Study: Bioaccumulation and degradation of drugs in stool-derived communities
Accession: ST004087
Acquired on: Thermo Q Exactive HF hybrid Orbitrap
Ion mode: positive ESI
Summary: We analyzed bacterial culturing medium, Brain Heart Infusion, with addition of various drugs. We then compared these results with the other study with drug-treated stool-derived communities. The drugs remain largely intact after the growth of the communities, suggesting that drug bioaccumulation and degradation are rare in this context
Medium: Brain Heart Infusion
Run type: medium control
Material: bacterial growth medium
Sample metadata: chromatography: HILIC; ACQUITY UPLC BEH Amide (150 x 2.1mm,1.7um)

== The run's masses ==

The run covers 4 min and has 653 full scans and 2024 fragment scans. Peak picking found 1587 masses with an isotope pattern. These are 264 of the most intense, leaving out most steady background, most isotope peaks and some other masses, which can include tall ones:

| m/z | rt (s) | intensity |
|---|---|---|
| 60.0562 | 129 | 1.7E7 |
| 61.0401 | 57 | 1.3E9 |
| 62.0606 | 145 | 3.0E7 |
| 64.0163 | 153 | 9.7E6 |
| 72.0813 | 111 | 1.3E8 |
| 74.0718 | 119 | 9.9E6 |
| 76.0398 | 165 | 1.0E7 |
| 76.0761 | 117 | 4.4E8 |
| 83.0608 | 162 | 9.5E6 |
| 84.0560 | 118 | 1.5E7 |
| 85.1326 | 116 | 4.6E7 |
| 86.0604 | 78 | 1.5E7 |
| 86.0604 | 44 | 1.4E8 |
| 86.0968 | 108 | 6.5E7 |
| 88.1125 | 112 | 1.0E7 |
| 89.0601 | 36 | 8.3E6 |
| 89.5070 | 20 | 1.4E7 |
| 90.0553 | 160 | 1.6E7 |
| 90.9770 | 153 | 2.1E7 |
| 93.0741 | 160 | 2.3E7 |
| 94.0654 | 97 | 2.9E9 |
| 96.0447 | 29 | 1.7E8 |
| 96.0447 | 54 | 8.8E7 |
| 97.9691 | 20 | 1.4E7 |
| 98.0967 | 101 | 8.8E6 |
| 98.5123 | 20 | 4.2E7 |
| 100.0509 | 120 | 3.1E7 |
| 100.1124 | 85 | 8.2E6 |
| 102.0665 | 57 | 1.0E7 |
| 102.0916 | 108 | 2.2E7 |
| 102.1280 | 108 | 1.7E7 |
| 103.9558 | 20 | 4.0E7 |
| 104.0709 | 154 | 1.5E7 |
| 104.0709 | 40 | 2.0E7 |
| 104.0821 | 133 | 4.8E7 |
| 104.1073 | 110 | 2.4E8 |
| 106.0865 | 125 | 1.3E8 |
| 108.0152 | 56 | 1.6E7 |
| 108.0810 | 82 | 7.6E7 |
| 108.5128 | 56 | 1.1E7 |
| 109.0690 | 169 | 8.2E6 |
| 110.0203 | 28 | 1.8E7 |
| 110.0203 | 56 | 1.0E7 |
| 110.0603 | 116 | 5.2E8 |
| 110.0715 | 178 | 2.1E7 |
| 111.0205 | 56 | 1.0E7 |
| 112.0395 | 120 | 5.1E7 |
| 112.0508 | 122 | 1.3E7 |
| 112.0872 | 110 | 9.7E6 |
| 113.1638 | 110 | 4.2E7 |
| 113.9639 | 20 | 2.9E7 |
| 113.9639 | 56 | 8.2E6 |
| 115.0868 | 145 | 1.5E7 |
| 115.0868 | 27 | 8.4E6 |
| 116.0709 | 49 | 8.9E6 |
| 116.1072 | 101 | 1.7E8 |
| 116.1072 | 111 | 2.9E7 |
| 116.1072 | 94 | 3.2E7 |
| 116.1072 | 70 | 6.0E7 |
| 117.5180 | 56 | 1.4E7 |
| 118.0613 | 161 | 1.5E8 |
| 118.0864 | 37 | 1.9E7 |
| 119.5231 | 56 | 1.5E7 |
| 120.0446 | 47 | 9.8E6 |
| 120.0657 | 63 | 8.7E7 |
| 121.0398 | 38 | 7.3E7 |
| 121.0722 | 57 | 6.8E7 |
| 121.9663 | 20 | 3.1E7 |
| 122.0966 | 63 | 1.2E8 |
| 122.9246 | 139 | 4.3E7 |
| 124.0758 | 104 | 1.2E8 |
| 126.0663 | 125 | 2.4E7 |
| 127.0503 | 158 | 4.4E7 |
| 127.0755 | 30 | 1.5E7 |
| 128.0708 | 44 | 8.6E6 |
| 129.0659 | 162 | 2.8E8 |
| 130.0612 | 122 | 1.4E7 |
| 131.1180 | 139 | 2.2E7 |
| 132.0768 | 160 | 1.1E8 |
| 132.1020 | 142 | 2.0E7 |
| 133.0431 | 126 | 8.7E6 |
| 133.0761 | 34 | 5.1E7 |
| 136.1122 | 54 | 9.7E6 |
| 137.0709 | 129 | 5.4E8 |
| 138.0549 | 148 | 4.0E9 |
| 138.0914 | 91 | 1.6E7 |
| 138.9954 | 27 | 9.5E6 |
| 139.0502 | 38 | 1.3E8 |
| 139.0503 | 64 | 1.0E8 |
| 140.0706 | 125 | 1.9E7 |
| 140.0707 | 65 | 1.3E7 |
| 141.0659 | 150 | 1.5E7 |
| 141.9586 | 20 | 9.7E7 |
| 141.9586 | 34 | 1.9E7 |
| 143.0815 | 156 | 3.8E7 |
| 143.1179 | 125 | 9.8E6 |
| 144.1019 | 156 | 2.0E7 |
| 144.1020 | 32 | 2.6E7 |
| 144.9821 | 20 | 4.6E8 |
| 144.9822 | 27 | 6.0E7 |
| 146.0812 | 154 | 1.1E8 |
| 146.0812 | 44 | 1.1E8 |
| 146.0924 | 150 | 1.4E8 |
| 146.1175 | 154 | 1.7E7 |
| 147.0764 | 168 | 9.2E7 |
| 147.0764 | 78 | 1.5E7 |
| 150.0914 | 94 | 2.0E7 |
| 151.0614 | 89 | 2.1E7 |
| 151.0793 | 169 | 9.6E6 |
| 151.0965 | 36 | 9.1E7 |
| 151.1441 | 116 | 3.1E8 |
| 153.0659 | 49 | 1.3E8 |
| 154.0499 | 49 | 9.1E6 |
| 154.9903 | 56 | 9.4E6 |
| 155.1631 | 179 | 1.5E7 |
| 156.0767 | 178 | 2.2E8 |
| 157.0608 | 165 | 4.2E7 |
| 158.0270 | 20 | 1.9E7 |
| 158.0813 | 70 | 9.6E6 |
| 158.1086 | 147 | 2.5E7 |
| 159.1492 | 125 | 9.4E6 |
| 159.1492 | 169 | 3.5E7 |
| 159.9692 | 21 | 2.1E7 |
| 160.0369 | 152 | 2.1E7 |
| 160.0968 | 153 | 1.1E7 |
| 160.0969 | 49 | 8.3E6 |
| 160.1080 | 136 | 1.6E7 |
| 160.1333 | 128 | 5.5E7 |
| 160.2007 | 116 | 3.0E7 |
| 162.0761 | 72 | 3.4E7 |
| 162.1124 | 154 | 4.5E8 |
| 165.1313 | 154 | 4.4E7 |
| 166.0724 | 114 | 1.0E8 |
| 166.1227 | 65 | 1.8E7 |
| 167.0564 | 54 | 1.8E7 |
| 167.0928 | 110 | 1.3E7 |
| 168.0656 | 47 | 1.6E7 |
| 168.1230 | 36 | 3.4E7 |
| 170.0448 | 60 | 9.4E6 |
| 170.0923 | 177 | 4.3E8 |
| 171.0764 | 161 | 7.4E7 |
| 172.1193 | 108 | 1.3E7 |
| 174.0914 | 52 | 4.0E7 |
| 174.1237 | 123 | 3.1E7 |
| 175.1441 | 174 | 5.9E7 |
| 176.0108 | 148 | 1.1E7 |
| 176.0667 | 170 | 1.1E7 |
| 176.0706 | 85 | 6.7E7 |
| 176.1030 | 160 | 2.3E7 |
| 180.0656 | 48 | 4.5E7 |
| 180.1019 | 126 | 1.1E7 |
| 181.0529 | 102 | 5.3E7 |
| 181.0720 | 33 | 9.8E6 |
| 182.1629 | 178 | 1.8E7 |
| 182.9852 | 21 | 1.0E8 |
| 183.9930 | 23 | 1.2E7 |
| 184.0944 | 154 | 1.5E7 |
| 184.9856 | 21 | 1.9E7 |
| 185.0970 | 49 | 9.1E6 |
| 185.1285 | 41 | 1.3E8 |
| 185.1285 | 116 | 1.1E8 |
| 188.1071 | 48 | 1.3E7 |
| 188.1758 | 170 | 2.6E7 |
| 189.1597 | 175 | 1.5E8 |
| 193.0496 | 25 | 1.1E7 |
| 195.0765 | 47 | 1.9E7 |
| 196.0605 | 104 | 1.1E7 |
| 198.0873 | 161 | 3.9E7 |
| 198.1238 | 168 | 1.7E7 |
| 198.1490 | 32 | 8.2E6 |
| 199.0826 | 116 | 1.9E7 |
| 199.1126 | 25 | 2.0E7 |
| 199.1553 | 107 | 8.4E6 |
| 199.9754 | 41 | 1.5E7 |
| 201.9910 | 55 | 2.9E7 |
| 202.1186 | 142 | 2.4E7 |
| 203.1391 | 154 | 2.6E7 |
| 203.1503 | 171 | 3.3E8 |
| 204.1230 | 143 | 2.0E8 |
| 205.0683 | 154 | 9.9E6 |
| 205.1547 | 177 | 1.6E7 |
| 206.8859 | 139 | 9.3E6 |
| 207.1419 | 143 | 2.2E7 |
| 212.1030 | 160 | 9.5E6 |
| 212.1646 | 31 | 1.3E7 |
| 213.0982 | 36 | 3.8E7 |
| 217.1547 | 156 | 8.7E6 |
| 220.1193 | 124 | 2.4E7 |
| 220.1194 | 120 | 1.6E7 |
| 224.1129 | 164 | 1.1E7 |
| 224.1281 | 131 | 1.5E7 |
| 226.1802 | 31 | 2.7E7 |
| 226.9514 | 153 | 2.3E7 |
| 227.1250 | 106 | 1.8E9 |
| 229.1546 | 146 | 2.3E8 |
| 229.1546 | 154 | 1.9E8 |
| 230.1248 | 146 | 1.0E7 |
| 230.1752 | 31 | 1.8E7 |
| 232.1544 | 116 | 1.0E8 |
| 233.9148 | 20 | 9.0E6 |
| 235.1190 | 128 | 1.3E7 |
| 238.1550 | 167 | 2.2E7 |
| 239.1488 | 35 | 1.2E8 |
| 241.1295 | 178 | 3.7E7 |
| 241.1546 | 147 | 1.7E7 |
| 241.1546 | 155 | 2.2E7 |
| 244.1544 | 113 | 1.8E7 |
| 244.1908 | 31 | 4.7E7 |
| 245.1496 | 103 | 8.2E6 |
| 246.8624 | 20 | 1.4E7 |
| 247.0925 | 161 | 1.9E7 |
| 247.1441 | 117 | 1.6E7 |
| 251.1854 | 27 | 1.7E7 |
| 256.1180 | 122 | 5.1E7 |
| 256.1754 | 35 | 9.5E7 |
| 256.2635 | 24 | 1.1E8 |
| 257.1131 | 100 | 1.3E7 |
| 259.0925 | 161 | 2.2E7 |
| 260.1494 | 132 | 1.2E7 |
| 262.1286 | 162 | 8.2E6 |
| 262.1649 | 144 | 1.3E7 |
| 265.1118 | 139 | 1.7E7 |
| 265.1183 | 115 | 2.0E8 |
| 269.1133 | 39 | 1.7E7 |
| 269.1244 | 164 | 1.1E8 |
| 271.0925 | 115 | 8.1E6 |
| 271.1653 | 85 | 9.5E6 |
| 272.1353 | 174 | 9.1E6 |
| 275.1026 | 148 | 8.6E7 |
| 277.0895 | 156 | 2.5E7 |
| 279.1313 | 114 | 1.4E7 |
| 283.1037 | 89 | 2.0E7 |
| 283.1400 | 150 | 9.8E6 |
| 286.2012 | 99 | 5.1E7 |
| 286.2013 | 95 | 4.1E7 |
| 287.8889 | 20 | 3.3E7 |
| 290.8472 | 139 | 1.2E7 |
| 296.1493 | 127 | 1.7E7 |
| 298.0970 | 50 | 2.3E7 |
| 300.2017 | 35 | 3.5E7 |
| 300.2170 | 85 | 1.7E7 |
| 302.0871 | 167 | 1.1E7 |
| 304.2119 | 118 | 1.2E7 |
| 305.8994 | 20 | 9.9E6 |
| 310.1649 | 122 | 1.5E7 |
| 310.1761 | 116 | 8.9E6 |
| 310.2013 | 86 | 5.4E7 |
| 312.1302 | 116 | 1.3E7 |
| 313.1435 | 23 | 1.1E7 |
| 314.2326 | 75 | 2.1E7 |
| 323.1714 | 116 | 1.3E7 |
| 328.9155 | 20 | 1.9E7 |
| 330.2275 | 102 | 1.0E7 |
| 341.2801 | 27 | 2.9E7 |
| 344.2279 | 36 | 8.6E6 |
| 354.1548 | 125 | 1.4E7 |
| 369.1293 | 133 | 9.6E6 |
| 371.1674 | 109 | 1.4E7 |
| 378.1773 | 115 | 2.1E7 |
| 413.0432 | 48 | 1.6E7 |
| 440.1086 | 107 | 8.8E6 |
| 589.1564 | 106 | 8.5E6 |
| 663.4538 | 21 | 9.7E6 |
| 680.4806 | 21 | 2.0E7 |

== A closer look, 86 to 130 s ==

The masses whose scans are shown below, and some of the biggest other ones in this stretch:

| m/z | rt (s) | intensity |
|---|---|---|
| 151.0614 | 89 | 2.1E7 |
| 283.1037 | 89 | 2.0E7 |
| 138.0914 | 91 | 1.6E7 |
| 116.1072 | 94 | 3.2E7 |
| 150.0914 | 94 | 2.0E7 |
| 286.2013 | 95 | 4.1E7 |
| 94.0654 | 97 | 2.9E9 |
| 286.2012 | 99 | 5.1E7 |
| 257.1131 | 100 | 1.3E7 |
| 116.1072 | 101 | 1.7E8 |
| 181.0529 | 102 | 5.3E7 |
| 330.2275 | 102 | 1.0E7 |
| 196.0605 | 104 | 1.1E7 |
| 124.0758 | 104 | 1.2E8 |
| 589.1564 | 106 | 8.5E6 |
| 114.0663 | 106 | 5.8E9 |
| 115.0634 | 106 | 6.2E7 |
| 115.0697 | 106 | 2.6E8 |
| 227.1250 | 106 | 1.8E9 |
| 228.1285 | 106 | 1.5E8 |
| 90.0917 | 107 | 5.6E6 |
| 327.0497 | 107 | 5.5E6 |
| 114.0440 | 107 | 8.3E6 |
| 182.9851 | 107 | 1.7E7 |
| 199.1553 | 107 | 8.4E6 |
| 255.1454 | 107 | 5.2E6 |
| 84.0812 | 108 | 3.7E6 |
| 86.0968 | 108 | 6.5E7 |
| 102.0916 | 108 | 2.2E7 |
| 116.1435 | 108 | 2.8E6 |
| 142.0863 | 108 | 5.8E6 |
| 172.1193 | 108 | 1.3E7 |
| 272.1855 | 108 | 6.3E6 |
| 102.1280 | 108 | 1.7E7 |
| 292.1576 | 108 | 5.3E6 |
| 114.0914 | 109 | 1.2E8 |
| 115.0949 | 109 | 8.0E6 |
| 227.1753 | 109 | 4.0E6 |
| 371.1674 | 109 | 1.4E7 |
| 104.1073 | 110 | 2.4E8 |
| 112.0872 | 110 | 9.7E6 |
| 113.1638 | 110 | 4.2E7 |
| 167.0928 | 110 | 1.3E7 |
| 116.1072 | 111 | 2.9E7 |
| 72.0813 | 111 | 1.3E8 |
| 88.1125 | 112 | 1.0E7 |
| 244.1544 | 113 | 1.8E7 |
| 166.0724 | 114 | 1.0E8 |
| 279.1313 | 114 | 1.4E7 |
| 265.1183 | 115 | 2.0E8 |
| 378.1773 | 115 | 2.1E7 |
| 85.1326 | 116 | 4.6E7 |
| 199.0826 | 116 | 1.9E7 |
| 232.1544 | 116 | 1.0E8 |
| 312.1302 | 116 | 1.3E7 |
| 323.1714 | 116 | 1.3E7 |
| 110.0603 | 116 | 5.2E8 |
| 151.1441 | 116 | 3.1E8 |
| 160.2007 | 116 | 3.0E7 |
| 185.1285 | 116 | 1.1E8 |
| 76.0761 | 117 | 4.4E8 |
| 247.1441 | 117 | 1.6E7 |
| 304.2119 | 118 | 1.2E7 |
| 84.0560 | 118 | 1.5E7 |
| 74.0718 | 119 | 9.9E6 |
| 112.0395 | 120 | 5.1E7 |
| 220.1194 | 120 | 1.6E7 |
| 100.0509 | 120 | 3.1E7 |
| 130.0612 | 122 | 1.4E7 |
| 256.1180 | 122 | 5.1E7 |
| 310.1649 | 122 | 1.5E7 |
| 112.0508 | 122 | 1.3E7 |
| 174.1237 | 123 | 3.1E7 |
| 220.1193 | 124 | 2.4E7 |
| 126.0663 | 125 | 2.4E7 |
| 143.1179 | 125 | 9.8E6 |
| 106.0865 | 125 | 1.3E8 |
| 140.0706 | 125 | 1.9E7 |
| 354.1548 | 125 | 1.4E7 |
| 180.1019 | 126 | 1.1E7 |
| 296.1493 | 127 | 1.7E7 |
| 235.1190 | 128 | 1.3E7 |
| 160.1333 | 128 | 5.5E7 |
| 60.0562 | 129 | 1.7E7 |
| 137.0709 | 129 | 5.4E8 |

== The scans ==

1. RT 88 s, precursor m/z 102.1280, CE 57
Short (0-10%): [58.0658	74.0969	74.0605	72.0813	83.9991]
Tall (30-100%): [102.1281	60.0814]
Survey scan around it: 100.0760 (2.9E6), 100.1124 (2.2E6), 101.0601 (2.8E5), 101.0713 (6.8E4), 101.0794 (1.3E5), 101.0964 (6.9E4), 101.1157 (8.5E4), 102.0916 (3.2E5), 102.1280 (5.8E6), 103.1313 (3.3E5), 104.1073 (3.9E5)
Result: Ion formula C6H16N+; adduct and structure open. Likely class: Organonitrogen compounds.
Peak formulas, by exact mass:
58.0658 C3H8N+ loss of C3H8
60.0814 C3H10N+ loss of C3H6
72.0813 C4H10N+ loss of C2H6
74.0969 C4H12N+ loss of C2H4
102.1281 C6H16N+ precursor

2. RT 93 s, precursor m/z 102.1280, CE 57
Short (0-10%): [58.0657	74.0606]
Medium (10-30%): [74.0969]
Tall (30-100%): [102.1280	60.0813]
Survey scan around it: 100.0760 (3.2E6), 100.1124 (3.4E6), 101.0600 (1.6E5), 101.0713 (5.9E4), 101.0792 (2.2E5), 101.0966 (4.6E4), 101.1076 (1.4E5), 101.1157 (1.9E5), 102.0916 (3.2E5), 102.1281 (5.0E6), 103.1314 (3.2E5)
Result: Ion formula C6H16N+; adduct and structure open. Likely class: Organonitrogen compounds.
Peak formulas, by exact mass:
58.0657 C3H8N+ loss of C3H8
60.0813 C3H10N+ loss of C3H6
74.0969 C4H12N+ loss of C2H4
102.1280 C6H16N+ precursor

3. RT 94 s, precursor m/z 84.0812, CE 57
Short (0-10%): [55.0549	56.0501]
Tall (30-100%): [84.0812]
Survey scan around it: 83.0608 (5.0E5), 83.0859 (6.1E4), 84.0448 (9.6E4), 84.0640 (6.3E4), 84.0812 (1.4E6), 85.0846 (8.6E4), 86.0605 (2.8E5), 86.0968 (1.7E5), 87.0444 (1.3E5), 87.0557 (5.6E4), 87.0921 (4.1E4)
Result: C5H10N+; most likely C5H9N as [M+H]+. No structure assigned.
Candidates for C5H9N [M+H]+, with the chance of each:
1,2,3,6-Tetrahydropyridine, C1=CCNCC1, p=0.26
2-methyl-1-pyrroline, CC1=NCCC1, p=0.03
none of these, p=0.71
Peak formulas, by exact mass:
55.0549 C4H7+ loss of CH3N
56.0501 C3H6N+ loss of C2H4
84.0812 C5H10N+ precursor

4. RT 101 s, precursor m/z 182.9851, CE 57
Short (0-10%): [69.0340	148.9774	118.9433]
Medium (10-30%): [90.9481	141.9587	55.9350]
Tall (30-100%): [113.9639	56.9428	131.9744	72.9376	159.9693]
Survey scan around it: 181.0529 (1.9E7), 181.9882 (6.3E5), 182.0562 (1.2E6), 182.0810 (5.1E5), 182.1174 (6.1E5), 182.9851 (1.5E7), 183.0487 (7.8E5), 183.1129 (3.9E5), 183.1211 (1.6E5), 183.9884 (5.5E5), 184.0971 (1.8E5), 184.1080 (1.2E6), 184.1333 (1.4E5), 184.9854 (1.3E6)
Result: Reads as inorganic or metal-containing ion.

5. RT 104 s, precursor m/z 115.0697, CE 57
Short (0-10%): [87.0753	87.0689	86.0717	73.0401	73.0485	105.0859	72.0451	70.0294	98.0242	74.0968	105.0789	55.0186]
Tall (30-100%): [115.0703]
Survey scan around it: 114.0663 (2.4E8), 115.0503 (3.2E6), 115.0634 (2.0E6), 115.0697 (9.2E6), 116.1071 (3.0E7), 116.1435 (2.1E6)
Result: Ion formula C4H8N3O+; adduct and structure open. What was isolated is the M+1 isotope of that ion.

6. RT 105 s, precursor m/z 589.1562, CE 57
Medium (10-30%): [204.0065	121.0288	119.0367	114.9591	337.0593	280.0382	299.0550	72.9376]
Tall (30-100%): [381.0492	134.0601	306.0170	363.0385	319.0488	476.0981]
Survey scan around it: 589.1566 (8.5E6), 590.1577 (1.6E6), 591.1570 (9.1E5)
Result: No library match. No confident formula. Low-mass fragments fit 134.0601 C8H8NO+.

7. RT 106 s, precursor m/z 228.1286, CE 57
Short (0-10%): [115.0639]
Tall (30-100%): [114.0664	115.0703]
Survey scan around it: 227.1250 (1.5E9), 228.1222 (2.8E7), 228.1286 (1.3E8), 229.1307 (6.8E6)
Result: Ion formula C8H15N6O2+; adduct and structure open. What was isolated is the M+1 isotope of that ion.

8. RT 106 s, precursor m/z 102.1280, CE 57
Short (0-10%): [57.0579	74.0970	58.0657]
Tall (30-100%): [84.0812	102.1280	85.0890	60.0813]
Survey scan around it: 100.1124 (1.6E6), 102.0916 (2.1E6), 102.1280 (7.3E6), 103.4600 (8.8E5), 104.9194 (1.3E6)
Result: Ion formula C6H16N+; adduct and structure open. A better scan would help confirm this.

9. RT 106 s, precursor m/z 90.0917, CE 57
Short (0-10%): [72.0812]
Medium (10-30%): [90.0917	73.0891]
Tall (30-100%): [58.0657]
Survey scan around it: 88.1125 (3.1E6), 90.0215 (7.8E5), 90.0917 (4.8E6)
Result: C4H12NO+; most likely C4H11NO as [M+H]+. No structure assigned.
Candidates for C4H11NO [M+H]+, with the chance of each:
Diethylhydroxylamine, CCN(O)CC, p=0.23
none of these, p=0.77
Peak formulas, by exact mass:
58.0657 C3H8N+ loss of CH4O
72.0812 C4H10N+ loss of H2O
90.0917 C4H12NO+ precursor

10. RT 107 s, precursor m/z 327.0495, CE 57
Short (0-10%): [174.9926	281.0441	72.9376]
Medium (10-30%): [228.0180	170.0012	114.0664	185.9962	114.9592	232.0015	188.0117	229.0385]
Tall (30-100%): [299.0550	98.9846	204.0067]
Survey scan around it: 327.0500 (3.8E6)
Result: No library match. Candidate ion formulas, none certain: C10H14Cl2N6NaO+ 0.79. If right, neutral C10H14Cl2N6O, [M+Na]+. Assuming C10H14Cl2N6NaO+: assigned ions: 299.0550 C9H14Cl2N6Na+, 232.0015 C6H9Cl2N3NaO+, 204.0067 C5H9Cl2N3Na+, 114.0664 C4H8N3O+. Neutral losses: CO to 299.0550.

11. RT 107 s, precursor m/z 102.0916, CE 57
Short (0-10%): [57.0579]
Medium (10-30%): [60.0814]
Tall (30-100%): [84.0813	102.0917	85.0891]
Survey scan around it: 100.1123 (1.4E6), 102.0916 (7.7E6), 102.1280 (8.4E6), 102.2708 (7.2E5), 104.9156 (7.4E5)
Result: Ion formula probably C5H12NO+. The spectrum may be mixed.
Peak formulas, by exact mass:
60.0814 C3H10N+ loss of C2H2O
84.0813 C5H10N+ loss of H2O
102.0917 C5H12NO+ precursor

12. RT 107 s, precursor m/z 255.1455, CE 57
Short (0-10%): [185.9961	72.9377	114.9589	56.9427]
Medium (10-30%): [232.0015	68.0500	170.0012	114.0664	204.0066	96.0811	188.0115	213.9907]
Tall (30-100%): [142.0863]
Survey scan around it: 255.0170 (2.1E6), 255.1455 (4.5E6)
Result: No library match. Candidate ion formulas, none certain: C11H19N4O3+ 0.14. Low-mass fragments fit 142.0863 C7H12NO2+, 114.0664 C4H8N3O+, 96.0811 C6H10N+, 68.0500 C4H6N+.

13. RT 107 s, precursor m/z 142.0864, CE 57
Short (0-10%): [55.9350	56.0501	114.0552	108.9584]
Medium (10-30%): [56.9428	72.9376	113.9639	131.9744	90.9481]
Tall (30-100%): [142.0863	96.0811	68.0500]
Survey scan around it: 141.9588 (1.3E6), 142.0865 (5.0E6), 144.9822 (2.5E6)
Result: Ion formula C7H12NO2+; adduct and structure open. Likely class: Carboxylic acids and derivatives.
Peak formulas, by exact mass:
56.0501 C3H6N+ loss of C4H6O2
68.0500 C4H6N+ loss of C3H6O2
96.0811 C6H10N+ loss of CH2O2
142.0863 C7H12NO2+ precursor

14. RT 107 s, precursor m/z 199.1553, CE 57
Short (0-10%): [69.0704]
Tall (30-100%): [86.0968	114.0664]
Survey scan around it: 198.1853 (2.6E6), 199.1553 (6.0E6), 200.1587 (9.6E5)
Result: Ion formula probably C9H19N4O+.
Peak formulas, by exact mass:
86.0968 C5H12N+ loss of C4H7N3O
114.0664 C4H8N3O+ loss of C5H11N

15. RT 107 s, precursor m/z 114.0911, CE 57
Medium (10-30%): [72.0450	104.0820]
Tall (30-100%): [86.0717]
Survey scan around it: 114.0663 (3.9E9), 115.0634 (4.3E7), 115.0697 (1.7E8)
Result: Ion formula C6H12NO+; adduct and structure open. A better scan would help confirm this. The spectrum may be mixed.

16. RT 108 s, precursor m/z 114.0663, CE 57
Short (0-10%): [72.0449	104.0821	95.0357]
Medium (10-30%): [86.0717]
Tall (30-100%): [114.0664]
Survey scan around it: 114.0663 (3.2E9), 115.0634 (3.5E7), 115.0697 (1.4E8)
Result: [M+H]+ of C4H7N3O; probably Creatinine, CN1CC(=O)NC1=N or a near isomer.
Candidates, with the chance of each:
Creatinine, CN1CC(=O)NC1=N as [M+H]+, p=0.36
Creatine, CN(CC(=O)O)C(=N)N as [M+H-H2O]+, p=0.05
none of these, p=0.59
Peak formulas, by exact mass:
72.0449 C3H6NO+ loss of CH2N2
86.0717 C3H8N3+ loss of CO
114.0664 C4H8N3O+ precursor

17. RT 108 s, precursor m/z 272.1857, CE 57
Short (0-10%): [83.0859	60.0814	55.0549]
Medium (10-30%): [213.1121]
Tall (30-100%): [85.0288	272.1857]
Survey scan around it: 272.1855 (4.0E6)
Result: Lipid: CAR 7:1 (C14H25NO4, [M+H]+).
Peak formulas, by exact mass:
55.0549 C4H7+
60.0814 C3H10N+
83.0859 C6H11+ loss of C8H15NO4
85.0288 C4H5O2+ loss of C10H21NO2
213.1121 C11H17O4+ loss of C3H9N
272.1857 C14H26NO4+ precursor

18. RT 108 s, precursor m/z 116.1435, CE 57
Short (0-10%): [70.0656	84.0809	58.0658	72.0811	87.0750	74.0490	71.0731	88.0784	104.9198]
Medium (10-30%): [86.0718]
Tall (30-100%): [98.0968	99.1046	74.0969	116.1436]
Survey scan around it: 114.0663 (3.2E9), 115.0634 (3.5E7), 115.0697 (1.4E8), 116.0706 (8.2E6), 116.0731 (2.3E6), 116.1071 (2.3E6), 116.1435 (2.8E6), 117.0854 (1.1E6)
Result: Ion formula C7H18N+; adduct and structure open. A better scan would help confirm this. The spectrum may be mixed.

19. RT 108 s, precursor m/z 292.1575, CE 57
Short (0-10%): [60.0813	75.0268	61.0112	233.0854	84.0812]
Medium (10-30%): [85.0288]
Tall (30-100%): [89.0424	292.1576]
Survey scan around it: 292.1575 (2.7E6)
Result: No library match. Candidate ion formulas, none certain: C13H26NO4S+ 0.82. If right, neutral C13H25NO4S, [M+H]+. Assuming C13H26NO4S+: peaks explained: 89.0424 C4H9S+, 85.0288 C4H5O2+, 75.0268 C3H7S+, 60.0813 C3H10N+.

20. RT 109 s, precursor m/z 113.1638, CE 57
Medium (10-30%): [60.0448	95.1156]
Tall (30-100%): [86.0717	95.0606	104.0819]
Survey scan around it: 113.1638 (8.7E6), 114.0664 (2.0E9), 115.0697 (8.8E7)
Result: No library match. No confident formula.

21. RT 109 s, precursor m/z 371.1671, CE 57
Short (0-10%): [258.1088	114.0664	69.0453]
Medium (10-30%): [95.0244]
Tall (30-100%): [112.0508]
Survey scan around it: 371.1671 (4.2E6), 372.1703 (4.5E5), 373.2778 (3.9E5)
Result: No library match. Candidate ion formulas, none certain: C14H23N6O6+ 0.49. Low-mass fragments fit 112.0508 C4H6N3O+, 95.0244 C4H3N2O+.

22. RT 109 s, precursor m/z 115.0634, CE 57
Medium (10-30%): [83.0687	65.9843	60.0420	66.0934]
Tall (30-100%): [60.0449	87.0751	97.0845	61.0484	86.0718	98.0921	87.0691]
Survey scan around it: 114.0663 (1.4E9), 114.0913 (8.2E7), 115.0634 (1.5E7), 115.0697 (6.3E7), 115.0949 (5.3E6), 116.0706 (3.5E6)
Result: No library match. No confident formula. Neutral losses: CO to 87.0691. Low-mass fragments fit 60.0449 C2H6NO+. The spectrum may be mixed.

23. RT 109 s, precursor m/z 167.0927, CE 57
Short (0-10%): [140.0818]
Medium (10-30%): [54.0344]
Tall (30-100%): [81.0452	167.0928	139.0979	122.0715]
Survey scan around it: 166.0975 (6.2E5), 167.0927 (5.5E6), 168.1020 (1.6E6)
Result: Ion formula C7H11N4O+; adduct and structure open.
Peak formulas, by exact mass:
54.0344 C3H4N+ loss of C4H7N3O
81.0452 C4H5N2+ loss of C3H6N2O
122.0715 C6H8N3+ loss of CH3NO
139.0979 C6H11N4+ loss of CO
167.0928 C7H11N4O+ precursor

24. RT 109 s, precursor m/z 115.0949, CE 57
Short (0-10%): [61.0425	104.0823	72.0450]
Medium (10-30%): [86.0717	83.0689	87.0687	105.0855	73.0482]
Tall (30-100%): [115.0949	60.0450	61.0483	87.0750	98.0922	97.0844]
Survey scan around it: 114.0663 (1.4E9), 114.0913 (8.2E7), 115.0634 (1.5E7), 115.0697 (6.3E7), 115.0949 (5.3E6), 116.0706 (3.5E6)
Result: Ion formula probably C6H12NO+. What was isolated is the M+1 isotope of that ion. The spectrum may be mixed.

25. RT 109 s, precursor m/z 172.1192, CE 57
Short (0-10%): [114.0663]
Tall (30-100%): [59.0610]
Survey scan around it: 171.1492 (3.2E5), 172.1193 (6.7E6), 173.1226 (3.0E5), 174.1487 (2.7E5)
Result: Ion formula C6H14N5O+; adduct and structure open.
Peak formulas, by exact mass:
59.0610 C2H7N2+ loss of C4H7N3O
114.0663 C4H8N3O+ loss of C2H6N2

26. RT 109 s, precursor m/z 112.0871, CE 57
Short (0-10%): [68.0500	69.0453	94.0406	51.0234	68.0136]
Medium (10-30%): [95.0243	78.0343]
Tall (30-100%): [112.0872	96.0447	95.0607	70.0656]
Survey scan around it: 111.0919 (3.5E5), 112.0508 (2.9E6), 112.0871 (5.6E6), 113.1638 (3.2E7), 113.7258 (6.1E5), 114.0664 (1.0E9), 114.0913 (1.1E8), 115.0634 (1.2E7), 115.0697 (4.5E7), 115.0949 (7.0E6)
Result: C5H10N3+; most likely C5H9N3 as [M+H]+. No structure assigned.

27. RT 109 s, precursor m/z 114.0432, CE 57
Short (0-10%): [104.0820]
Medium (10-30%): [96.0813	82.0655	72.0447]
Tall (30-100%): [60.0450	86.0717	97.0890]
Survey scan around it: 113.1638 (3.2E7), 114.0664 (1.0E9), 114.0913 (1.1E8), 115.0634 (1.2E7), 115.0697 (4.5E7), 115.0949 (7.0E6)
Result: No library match. No confident formula. Low-mass fragments fit 72.0447 C3H6NO+, 60.0450 C2H6NO+. The spectrum may be mixed.

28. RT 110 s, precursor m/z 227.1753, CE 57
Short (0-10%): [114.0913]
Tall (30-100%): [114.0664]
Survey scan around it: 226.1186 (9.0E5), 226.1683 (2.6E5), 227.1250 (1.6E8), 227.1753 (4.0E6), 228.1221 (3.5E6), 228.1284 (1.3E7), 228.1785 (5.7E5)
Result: Ion formula C12H23N2O2+; adduct and structure open. Another ion of the same compound would help confirm this. The spectrum may be mixed.

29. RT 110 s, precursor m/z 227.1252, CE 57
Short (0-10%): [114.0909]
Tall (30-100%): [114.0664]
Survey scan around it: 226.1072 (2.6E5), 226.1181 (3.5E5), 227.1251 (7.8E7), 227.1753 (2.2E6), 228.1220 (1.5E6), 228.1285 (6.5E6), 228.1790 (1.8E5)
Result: Comes out with scan 16, and together they fit one molecule, C4H7N3O, as [M+H]+ there and [2M+H]+ here. So this ion is probably C8H15N6O2+.
Peak formulas, by exact mass:
114.0664 C4H8N3O+ loss of C4H7N3O

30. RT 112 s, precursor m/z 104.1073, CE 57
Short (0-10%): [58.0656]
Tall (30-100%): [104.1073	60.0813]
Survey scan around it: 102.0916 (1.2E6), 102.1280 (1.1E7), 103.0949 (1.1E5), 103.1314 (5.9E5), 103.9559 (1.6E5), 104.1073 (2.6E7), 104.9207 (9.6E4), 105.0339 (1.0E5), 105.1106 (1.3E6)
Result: C5H14NO, seen as [M]+; assigned to Choline, C[N+](C)(C)CCO. Likely class: Organonitrogen compounds.
Candidates for C5H14NO [M]+, with the chance of each:
Choline, C[N+](C)(C)CCO, p=0.93
none of these, p=0.07
Peak formulas, by exact mass:
58.0656 C3H8N+ dimethyliminium
60.0813 C3H10N+ protonated trimethylamine
104.1073 C5H14NO+ precursor

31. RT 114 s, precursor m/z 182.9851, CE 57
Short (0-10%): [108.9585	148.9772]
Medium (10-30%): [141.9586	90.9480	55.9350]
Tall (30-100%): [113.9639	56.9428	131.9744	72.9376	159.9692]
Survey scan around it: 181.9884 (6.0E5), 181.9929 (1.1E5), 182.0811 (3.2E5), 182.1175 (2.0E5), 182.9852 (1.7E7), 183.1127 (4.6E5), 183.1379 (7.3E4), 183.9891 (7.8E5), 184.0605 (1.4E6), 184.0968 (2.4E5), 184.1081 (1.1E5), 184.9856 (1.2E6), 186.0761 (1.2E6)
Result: Reads as inorganic or metal-containing ion.

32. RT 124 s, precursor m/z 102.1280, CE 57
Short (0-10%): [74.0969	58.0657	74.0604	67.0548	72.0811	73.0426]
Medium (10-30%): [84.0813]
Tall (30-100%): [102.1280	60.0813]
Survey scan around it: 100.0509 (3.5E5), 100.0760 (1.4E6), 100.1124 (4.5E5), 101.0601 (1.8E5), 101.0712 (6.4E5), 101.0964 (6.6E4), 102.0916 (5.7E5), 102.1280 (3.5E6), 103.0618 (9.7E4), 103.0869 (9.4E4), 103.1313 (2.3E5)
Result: Ion formula C6H16N+; adduct and structure open. Likely class: Organonitrogen compounds.
Peak formulas, by exact mass:
58.0657 C3H8N+ loss of C3H8
60.0813 C3H10N+ loss of C3H6
72.0811 C4H10N+ loss of C2H6
74.0969 C4H12N+ loss of C2H4
102.1280 C6H16N+ precursor

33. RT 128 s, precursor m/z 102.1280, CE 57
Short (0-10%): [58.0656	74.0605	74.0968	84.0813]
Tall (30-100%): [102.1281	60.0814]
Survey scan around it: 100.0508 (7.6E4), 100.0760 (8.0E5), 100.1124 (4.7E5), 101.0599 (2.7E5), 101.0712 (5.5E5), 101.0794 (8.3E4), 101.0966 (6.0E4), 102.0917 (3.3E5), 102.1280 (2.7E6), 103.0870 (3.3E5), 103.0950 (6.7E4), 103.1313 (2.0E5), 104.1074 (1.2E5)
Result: Ion formula C6H16N+; adduct and structure open. Likely class: Organonitrogen compounds.
Peak formulas, by exact mass:
58.0656 C3H8N+ loss of C3H8
60.0814 C3H10N+ loss of C3H6
74.0968 C4H12N+ loss of C2H4
102.1281 C6H16N+ precursor

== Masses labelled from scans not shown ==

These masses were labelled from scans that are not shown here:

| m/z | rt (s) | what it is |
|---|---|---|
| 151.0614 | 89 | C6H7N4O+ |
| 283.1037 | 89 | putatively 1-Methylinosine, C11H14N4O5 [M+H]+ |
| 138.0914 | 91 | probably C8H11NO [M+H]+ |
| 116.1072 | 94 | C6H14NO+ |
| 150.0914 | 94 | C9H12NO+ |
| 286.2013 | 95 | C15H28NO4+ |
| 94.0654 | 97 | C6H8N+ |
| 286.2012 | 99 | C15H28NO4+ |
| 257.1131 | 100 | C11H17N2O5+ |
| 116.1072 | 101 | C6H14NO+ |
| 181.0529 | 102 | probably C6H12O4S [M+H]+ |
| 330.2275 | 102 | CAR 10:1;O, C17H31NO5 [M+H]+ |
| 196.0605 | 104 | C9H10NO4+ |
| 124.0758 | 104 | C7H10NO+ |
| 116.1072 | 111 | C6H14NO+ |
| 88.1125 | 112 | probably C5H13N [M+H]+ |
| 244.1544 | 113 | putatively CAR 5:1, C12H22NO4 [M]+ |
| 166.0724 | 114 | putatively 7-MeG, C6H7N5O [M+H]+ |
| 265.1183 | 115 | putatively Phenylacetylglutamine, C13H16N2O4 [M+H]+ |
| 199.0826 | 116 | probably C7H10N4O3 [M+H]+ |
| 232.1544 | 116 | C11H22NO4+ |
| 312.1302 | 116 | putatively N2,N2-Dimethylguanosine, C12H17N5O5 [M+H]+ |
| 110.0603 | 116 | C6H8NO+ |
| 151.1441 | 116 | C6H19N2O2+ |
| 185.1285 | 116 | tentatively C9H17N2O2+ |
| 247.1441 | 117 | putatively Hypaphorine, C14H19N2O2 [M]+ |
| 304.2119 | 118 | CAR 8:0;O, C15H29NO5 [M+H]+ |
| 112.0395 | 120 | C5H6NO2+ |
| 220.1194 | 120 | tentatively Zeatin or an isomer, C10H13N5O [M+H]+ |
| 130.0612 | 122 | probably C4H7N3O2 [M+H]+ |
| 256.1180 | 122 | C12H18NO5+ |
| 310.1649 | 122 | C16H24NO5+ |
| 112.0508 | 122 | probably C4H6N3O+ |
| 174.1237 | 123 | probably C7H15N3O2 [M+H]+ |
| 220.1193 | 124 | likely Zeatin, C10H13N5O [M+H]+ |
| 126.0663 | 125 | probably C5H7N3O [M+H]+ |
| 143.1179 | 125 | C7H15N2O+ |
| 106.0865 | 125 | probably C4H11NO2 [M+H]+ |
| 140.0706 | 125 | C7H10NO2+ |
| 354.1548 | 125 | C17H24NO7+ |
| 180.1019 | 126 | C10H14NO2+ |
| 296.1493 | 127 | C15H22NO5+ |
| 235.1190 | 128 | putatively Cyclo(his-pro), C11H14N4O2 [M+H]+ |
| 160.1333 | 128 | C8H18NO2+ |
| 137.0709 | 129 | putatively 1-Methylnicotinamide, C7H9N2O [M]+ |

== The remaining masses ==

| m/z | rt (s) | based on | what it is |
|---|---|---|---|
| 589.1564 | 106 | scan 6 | not assigned |
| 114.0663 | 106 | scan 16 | likely Creatinine or an isomer, C4H7N3O [M+H]+ |
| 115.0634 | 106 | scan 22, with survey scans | probably an isotope peak of 114.0663 |
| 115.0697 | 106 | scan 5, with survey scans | probably an isotope peak of 114.0663 |
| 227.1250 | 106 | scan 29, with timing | probably [2M+H]+ of the molecule that gives 114.0663 (likely Creatinine or an isomer) |
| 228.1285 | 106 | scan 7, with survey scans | probably an isotope peak of 227.1250 |
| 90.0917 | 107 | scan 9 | probably C4H11NO [M+H]+ |
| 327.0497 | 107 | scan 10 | not assigned |
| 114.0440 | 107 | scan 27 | not assigned |
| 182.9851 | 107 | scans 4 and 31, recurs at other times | probably an inorganic or metal-containing ion (perhaps background, or a peak's tail) |
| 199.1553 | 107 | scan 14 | tentatively C9H19N4O+ |
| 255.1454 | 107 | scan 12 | not assigned |
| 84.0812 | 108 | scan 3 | probably C5H9N [M+H]+ |
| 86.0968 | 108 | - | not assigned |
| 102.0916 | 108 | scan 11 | tentatively C5H12NO+ (the spectrum may be mixed) |
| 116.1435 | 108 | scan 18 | probably C7H18N+ (the spectrum may be mixed) |
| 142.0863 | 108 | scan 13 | C7H12NO2+ |
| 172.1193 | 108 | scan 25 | C6H14N5O+ |
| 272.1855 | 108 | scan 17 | CAR 7:1, C14H25NO4 [M+H]+ |
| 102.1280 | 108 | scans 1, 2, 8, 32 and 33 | C6H16N+ |
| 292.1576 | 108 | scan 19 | not assigned |
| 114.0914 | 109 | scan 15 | probably C6H12NO+ (the spectrum may be mixed) |
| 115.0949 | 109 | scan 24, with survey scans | probably an isotope peak of 114.0914 |
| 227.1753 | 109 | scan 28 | probably C12H23N2O2+ (the spectrum may be mixed) |
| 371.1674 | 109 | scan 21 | not assigned |
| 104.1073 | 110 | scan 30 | Choline, C5H14NO [M]+ |
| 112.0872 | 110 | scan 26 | probably C5H9N3 [M+H]+ |
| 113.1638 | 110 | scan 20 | not assigned |
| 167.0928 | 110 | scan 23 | C7H11N4O+ |
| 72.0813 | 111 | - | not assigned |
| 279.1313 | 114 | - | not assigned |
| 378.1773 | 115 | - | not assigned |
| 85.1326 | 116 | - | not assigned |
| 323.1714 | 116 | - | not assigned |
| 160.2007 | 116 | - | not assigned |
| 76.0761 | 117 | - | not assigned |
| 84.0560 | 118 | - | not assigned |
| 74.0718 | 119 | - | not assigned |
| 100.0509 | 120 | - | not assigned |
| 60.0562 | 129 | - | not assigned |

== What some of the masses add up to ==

- At 106 s, 2 masses probably come from one molecule, likely Creatinine or an isomer (C4H7N3O): 114.0663 [M+H]+ and 227.1250 [2M+H]+.